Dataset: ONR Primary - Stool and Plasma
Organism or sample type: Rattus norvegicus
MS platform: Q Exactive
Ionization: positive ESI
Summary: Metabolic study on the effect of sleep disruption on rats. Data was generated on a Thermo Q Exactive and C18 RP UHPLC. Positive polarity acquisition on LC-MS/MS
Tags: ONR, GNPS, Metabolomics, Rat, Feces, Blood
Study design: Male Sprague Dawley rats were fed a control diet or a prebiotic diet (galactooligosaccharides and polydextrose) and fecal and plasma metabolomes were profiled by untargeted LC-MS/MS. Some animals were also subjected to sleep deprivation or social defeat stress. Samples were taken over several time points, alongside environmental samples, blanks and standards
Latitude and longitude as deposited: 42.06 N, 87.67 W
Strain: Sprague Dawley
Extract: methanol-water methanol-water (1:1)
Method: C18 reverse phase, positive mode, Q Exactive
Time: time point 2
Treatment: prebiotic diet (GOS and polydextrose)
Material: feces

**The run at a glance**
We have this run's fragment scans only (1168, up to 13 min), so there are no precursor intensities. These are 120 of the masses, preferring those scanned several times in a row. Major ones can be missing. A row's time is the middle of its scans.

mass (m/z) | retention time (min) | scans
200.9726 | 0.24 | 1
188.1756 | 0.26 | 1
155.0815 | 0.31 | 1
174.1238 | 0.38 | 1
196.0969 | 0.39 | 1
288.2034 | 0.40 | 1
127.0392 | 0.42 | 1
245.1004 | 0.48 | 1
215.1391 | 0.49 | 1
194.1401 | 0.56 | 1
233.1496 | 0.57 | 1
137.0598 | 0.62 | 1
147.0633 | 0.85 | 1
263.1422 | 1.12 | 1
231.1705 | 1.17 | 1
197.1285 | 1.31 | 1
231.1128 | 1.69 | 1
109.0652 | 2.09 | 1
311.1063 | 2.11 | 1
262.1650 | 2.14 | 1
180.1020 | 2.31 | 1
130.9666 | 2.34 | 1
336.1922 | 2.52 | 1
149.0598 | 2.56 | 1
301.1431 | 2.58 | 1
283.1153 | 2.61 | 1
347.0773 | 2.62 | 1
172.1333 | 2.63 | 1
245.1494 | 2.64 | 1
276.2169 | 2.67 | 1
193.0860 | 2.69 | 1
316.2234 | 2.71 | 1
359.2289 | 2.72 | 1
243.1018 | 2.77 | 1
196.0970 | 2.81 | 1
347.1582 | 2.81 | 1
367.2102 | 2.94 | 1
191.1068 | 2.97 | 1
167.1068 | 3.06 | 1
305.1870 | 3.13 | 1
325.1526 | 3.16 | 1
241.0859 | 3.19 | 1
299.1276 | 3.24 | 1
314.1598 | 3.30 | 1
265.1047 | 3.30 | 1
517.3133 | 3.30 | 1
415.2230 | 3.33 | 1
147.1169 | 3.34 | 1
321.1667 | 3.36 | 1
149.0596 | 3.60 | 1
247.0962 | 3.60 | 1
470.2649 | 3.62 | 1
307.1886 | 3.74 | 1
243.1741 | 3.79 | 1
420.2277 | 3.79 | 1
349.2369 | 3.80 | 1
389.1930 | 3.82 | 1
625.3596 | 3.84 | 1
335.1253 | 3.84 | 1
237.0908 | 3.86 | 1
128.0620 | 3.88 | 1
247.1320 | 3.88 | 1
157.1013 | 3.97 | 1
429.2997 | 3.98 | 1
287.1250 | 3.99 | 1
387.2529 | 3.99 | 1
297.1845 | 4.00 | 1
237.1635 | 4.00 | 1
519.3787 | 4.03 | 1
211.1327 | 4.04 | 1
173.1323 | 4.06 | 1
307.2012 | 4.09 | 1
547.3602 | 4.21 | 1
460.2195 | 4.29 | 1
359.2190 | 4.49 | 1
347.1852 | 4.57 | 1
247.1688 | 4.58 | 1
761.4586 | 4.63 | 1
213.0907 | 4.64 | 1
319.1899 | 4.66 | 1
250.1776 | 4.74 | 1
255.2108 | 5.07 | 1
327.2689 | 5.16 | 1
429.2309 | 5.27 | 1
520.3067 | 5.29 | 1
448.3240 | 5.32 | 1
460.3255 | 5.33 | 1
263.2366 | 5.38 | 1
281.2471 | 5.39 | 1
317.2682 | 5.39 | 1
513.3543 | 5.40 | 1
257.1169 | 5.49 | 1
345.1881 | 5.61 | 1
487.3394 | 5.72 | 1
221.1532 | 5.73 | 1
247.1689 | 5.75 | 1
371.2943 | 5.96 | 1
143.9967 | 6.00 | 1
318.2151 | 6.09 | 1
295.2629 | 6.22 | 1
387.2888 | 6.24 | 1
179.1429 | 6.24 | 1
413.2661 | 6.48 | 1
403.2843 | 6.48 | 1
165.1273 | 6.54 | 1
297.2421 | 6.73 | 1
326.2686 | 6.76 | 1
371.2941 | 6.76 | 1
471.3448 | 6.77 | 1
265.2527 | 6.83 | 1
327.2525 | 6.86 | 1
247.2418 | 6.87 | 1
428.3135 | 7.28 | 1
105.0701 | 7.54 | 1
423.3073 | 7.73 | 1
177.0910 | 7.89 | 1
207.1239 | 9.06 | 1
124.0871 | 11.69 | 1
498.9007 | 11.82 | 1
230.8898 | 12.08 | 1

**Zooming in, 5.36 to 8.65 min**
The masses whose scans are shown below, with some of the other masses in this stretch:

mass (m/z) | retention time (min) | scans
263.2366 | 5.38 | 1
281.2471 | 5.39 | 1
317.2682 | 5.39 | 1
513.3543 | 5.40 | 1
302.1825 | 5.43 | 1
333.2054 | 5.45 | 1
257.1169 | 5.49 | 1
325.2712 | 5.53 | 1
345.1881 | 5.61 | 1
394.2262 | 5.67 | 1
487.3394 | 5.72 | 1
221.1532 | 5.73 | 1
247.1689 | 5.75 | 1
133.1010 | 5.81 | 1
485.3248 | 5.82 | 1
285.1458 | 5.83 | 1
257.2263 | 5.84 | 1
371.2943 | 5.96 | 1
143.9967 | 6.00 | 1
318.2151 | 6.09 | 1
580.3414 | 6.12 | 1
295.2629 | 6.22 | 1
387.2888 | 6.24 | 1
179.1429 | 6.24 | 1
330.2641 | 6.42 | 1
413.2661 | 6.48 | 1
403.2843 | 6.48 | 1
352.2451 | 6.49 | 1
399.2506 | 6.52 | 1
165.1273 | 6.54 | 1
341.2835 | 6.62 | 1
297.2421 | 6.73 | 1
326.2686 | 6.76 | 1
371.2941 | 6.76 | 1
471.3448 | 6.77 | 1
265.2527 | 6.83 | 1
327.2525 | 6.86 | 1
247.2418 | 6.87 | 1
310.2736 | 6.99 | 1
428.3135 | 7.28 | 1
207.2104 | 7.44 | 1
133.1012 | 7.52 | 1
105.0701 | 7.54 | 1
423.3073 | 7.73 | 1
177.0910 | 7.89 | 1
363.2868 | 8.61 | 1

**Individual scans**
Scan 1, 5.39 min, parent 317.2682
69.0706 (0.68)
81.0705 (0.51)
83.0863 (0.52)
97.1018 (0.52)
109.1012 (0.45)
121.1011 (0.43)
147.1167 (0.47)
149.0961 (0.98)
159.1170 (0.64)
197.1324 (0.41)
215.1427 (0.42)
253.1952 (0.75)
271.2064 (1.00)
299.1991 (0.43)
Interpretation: Tentative composition C18H37O4+. A better scan would help confirm this. Confidence 0.87.
Fragment ions:
  159.1170 = C12H15+
  149.0961 = C10H13O+
  147.1167 = C11H15+
  121.1011 = C9H13+
  109.1012 = C8H13+
  97.1018 = C7H13+
  83.0863 = C6H11+
  81.0705 = C6H9+
  69.0706 = C5H9+

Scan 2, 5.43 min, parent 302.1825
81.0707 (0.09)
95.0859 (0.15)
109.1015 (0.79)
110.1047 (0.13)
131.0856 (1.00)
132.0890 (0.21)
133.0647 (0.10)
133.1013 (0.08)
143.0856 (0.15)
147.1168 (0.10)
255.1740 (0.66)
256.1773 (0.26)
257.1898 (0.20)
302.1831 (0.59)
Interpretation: Tentative composition C19H25O3+. What was isolated is the M+1 isotope of that ion. Confidence 0.64.

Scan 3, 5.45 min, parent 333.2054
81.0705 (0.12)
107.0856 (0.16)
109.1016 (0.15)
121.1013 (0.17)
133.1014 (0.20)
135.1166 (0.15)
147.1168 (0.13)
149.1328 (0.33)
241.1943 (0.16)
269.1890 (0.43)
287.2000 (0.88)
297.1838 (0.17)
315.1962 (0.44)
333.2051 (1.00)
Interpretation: Likely formula C20H28O4 ([M+H]+, ion C20H29O4+). Confidence 0.89.
Fragment ions:
  333.2051 = C20H29O4+ precursor
  315.1962 = C20H27O3+
  287.2000 = C19H27O2+
  149.1328 = C11H17+
  147.1168 = C11H15+
  135.1166 = C10H15+
  133.1014 = C10H13+
  121.1013 = C9H13+
  109.1016 = C8H13+
  107.0856 = C8H11+
  81.0705 = C6H9+
Ranked candidates for C20H28O4 [M+H]+:
  pinusolidic acid, C=C1CCC2C(C)(C(=O)O)CCCC2(C)C1CCC1=CCOC1=O, p=26%
  CC1CCC2C3(C)CCCC2(OC3=O)C1(C)CCC1=CC(=O)OC1, p=7%
  none of these, p=67%

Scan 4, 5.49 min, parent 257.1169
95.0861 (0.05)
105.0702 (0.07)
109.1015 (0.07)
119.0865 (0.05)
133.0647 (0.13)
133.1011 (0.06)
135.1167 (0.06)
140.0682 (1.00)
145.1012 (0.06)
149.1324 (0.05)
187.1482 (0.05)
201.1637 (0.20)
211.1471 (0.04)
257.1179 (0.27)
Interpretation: Tentative composition C16H17O3+. A better scan would help confirm this. Much of the strong signal is not assigned to this ion.

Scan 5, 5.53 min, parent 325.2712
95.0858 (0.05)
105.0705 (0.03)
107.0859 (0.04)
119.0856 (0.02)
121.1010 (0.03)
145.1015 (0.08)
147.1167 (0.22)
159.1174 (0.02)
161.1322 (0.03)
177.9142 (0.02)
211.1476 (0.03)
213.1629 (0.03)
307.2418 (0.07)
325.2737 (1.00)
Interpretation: Fragments with one fitting formula: 121.1010 C9H13+, 119.0856 C9H11+, 107.0859 C8H11+, 105.0705 C8H9+, 95.0858 C7H11+.

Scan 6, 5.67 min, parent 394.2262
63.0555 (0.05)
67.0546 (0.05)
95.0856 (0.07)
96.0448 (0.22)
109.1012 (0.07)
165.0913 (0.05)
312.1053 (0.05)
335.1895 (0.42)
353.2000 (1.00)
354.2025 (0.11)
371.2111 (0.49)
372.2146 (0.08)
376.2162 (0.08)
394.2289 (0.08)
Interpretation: Fragments with one fitting formula: 109.1012 C8H13+, 96.0448 C5H6NO+, 95.0856 C7H11+.

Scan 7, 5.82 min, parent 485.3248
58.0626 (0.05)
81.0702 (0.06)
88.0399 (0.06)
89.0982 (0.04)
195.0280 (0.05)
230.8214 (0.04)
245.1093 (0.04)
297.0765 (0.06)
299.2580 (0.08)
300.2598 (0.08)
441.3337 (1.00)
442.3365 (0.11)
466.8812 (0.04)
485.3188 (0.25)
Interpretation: Likely formula C28H46O5 ([M+Na]+, ion C28H46NaO5+). A better scan would help confirm this. Confidence 0.86.
Fragment ions:
  485.3188 = C28H46NaO5+ precursor
  441.3337 = C27H46NaO3+
  299.2580 = C18H35O3+
  81.0702 = C6H9+

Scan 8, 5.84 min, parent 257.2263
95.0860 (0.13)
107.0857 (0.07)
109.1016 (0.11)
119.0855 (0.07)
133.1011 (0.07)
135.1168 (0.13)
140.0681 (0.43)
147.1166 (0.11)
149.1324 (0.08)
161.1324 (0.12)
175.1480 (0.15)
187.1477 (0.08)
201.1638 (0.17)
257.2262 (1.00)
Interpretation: Ion formula C19H29+; adduct and structure open. A better scan would help confirm this. Confidence 0.95.
Fragment ions:
  257.2262 = C19H29+ precursor
  201.1638 = C15H21+
  187.1477 = C14H19+
  175.1480 = C13H19+
  161.1324 = C12H17+
  149.1324 = C11H17+
  147.1166 = C11H15+
  135.1168 = C10H15+
  133.1011 = C10H13+
  119.0855 = C9H11+
  109.1016 = C8H13+
  107.0857 = C8H11+
  95.0860 = C7H11+
Ranked candidates:
  Androstenol, CC12C=CCC1C1CCC3CC(O)CCC3(C)C1CC2 as [M+H-H2O]+, p=5%
  C=C1CCCC2(C)C1CCC13CCC(CC12)C(C)(O)C3 as [M+H-H2O]+, p=4%
  C=C1CCCC2(C)C1CC=C1C=C(C(C)C)CCC12 as [M+H]+, p=3%
  none of these, p=88%

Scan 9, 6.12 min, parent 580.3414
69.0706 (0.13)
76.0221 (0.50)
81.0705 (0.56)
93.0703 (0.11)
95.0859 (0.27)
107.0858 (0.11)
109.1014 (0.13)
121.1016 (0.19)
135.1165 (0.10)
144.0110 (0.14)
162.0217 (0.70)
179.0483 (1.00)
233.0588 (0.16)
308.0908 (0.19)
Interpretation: Likely formula C30H49N3O6S ([M+H]+, ion C30H50N3O6S+). Confidence 0.89. Class: Carboxylic acids and derivatives.
Fragment ions:
  308.0908 = C10H18N3O6S+
  179.0483 = C5H11N2O3S+
  162.0217 = C5H8NO3S+
  144.0110 = C5H6NO2S+
  135.1165 = C10H15+
  121.1016 = C9H13+
  109.1014 = C8H13+
  107.0858 = C8H11+
  95.0859 = C7H11+
  93.0703 = C7H9+
  81.0705 = C6H9+
  76.0221 = C2H6NS+
  69.0706 = C5H9+
Ranked candidates for C30H49N3O6S [M+H]+:
  CC(C)=CCCC(C)=CCCC(C)=CCCC(C)=CCSCC(NC(=O)CCC(N)C(=O)O)C(=O)NCC(=O)O, p=47%
  CC(C)=CCCC(C)=CCCC(C)=CCCC(C)=CCNC(CCC(=O)NC(CS)C(=O)NCC(=O)O)C(=O)O, p=14%
  none of these, p=39%

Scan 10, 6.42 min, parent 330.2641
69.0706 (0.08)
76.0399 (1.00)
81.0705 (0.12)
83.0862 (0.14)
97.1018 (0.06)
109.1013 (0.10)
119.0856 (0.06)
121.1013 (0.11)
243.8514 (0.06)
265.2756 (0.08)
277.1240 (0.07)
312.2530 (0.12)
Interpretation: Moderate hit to 3-hydroxyhexadecanoyl glycine, CCCCCCCCCCCCCC(O)CC(=O)NCC(=O)O; C18H35NO4 as [M+H]+. The formula is firmer than the structure. The spectrum does not place double bonds or branches. Compound class: Carboxylic acids and derivatives.
Fragment ions:
  312.2530 = C18H34NO3+
  121.1013 = C9H13+
  109.1013 = C8H13+
  97.1018 = C7H13+
  83.0862 = C6H11+
  81.0705 = C6H9+
  76.0399 = C2H6NO2+
  69.0706 = C5H9+

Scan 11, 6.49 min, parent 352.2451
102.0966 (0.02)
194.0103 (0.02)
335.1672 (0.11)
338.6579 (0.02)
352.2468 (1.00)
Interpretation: Comes out with scan 10, and together they fit one molecule, C18H35NO4, as [M+H]+ there and [M+Na]+ here. That would make the ion C18H35NNaO4+.

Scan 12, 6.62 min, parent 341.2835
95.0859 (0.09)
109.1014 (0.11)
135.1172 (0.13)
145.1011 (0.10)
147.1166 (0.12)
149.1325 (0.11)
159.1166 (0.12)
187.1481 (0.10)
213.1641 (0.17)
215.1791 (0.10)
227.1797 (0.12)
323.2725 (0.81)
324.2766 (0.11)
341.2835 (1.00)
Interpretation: Ion formula C24H37O+; adduct and structure open. Confidence 1.00. Class: Steroids and steroid derivatives.
Fragment ions:
  341.2835 = C24H37O+ precursor
  227.1797 = C17H23+
  215.1791 = C16H23+
  213.1641 = C16H21+
  187.1481 = C14H19+
  159.1166 = C12H15+
  149.1325 = C11H17+
  147.1166 = C11H15+
  145.1011 = C11H13+
  135.1172 = C10H15+
  109.1014 = C8H13+
  95.0859 = C7H11+
Ranked candidates:
  CC(CCC=O)C1CCC2C3CCC4CC(O)CCC4(C)C3=CCC12C as [M+H-H2O]+, p=4%
  CC(=O)CCCC1CCC2C3CC=C4CC(O)CCC4(C)C3CCC12C as [M+H-H2O]+, p=3%
  Lithocholic acid, CC(CCC(=O)O)C1CCC2C3CCC4CC(O)CCC4(C)C3CCC12C as [M+H-2H2O]+, p=3%
  none of these, p=90%

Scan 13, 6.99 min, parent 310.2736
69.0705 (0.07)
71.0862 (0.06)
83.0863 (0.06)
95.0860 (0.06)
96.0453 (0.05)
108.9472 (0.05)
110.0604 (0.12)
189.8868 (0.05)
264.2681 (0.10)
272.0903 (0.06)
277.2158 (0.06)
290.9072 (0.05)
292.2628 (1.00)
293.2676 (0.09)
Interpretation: Ion formula C19H36NO2+; adduct and structure open.

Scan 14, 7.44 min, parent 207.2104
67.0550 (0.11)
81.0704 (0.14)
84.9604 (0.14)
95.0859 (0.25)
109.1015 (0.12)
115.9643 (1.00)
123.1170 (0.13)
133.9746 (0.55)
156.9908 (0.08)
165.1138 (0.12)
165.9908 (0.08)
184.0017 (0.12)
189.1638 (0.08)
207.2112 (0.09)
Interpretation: Ion formula C15H27+; adduct and structure open. A better scan would help confirm this. Much of the strong signal is not assigned to this ion.

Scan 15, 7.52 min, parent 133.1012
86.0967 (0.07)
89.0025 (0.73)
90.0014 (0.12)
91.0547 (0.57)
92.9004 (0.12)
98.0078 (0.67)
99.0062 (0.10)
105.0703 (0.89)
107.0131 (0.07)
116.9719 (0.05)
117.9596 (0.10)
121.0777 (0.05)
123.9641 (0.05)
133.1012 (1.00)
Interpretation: Ion formula C10H13+; adduct and structure open.

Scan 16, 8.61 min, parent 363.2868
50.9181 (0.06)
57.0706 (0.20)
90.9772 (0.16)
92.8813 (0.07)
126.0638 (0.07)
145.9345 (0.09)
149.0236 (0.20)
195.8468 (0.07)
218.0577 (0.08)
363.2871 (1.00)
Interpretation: Tentative composition C21H40NaO3+. This ion alone may not settle the call.

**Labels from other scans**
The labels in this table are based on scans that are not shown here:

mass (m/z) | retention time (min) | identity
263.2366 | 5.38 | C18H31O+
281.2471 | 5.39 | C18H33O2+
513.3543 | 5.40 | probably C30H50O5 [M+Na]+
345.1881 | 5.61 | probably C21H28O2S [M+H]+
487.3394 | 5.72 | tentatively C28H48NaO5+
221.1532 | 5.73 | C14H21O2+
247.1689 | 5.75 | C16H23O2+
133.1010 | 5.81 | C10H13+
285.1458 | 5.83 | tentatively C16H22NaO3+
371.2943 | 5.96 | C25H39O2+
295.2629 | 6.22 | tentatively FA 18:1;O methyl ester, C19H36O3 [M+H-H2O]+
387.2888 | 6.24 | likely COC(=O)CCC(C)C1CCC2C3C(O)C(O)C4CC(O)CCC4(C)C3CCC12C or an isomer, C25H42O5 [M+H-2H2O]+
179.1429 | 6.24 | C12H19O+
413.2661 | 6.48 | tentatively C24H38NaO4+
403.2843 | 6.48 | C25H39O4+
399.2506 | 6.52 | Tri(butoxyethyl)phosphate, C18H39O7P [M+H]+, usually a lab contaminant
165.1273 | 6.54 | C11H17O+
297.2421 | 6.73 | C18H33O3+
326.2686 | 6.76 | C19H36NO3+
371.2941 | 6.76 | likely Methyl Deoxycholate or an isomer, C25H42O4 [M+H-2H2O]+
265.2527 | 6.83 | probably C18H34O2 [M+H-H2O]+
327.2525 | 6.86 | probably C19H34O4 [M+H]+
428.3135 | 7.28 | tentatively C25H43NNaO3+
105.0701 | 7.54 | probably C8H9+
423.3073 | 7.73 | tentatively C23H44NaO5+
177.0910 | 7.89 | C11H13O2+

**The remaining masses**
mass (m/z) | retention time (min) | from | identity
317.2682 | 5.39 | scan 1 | tentatively C18H37O4+
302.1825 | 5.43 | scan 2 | perhaps an isotope peak of C19H25O3+
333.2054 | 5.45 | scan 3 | probably C20H28O4 [M+H]+
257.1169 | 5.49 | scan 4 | tentatively C16H17O3+ (the spectrum may be mixed)
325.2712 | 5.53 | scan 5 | unassigned
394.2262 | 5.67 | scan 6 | unassigned
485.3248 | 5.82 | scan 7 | probably C28H46O5 [M+Na]+
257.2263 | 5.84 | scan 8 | probably C19H29+
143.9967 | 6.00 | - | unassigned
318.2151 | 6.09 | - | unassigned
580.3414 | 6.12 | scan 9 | probably C30H49N3O6S [M+H]+
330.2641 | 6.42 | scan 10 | tentatively 3-hydroxyhexadecanoyl glycine or an isomer, C18H35NO4 [M+H]+
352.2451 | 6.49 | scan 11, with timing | probably [M+Na]+ of the molecule that gives 330.2641 (tentatively 3-hydroxyhexadecanoyl glycine or an isomer)
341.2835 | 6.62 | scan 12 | C24H37O+
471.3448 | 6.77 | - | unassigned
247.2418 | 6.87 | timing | probably [M+H-2H2O]+ of the molecule that gives 265.2527 (C18H34O2)
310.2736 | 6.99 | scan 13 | probably C19H36NO2+
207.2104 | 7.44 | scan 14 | probably C15H27+ (the spectrum may be mixed)
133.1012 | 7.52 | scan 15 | probably C10H13+
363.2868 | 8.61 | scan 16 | tentatively C21H40NaO3+

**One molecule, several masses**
- At 6.42 min, 2 masses probably come from one molecule, tentatively 3-hydroxyhexadecanoyl glycine or an isomer (C18H35NO4): 330.2641 [M+H]+ and 352.2451 [M+Na]+.
- At 6.83 min, 2 masses probably come from one molecule, C18H34O2: 265.2527 [M+H-H2O]+ and 247.2418 [M+H-2H2O]+.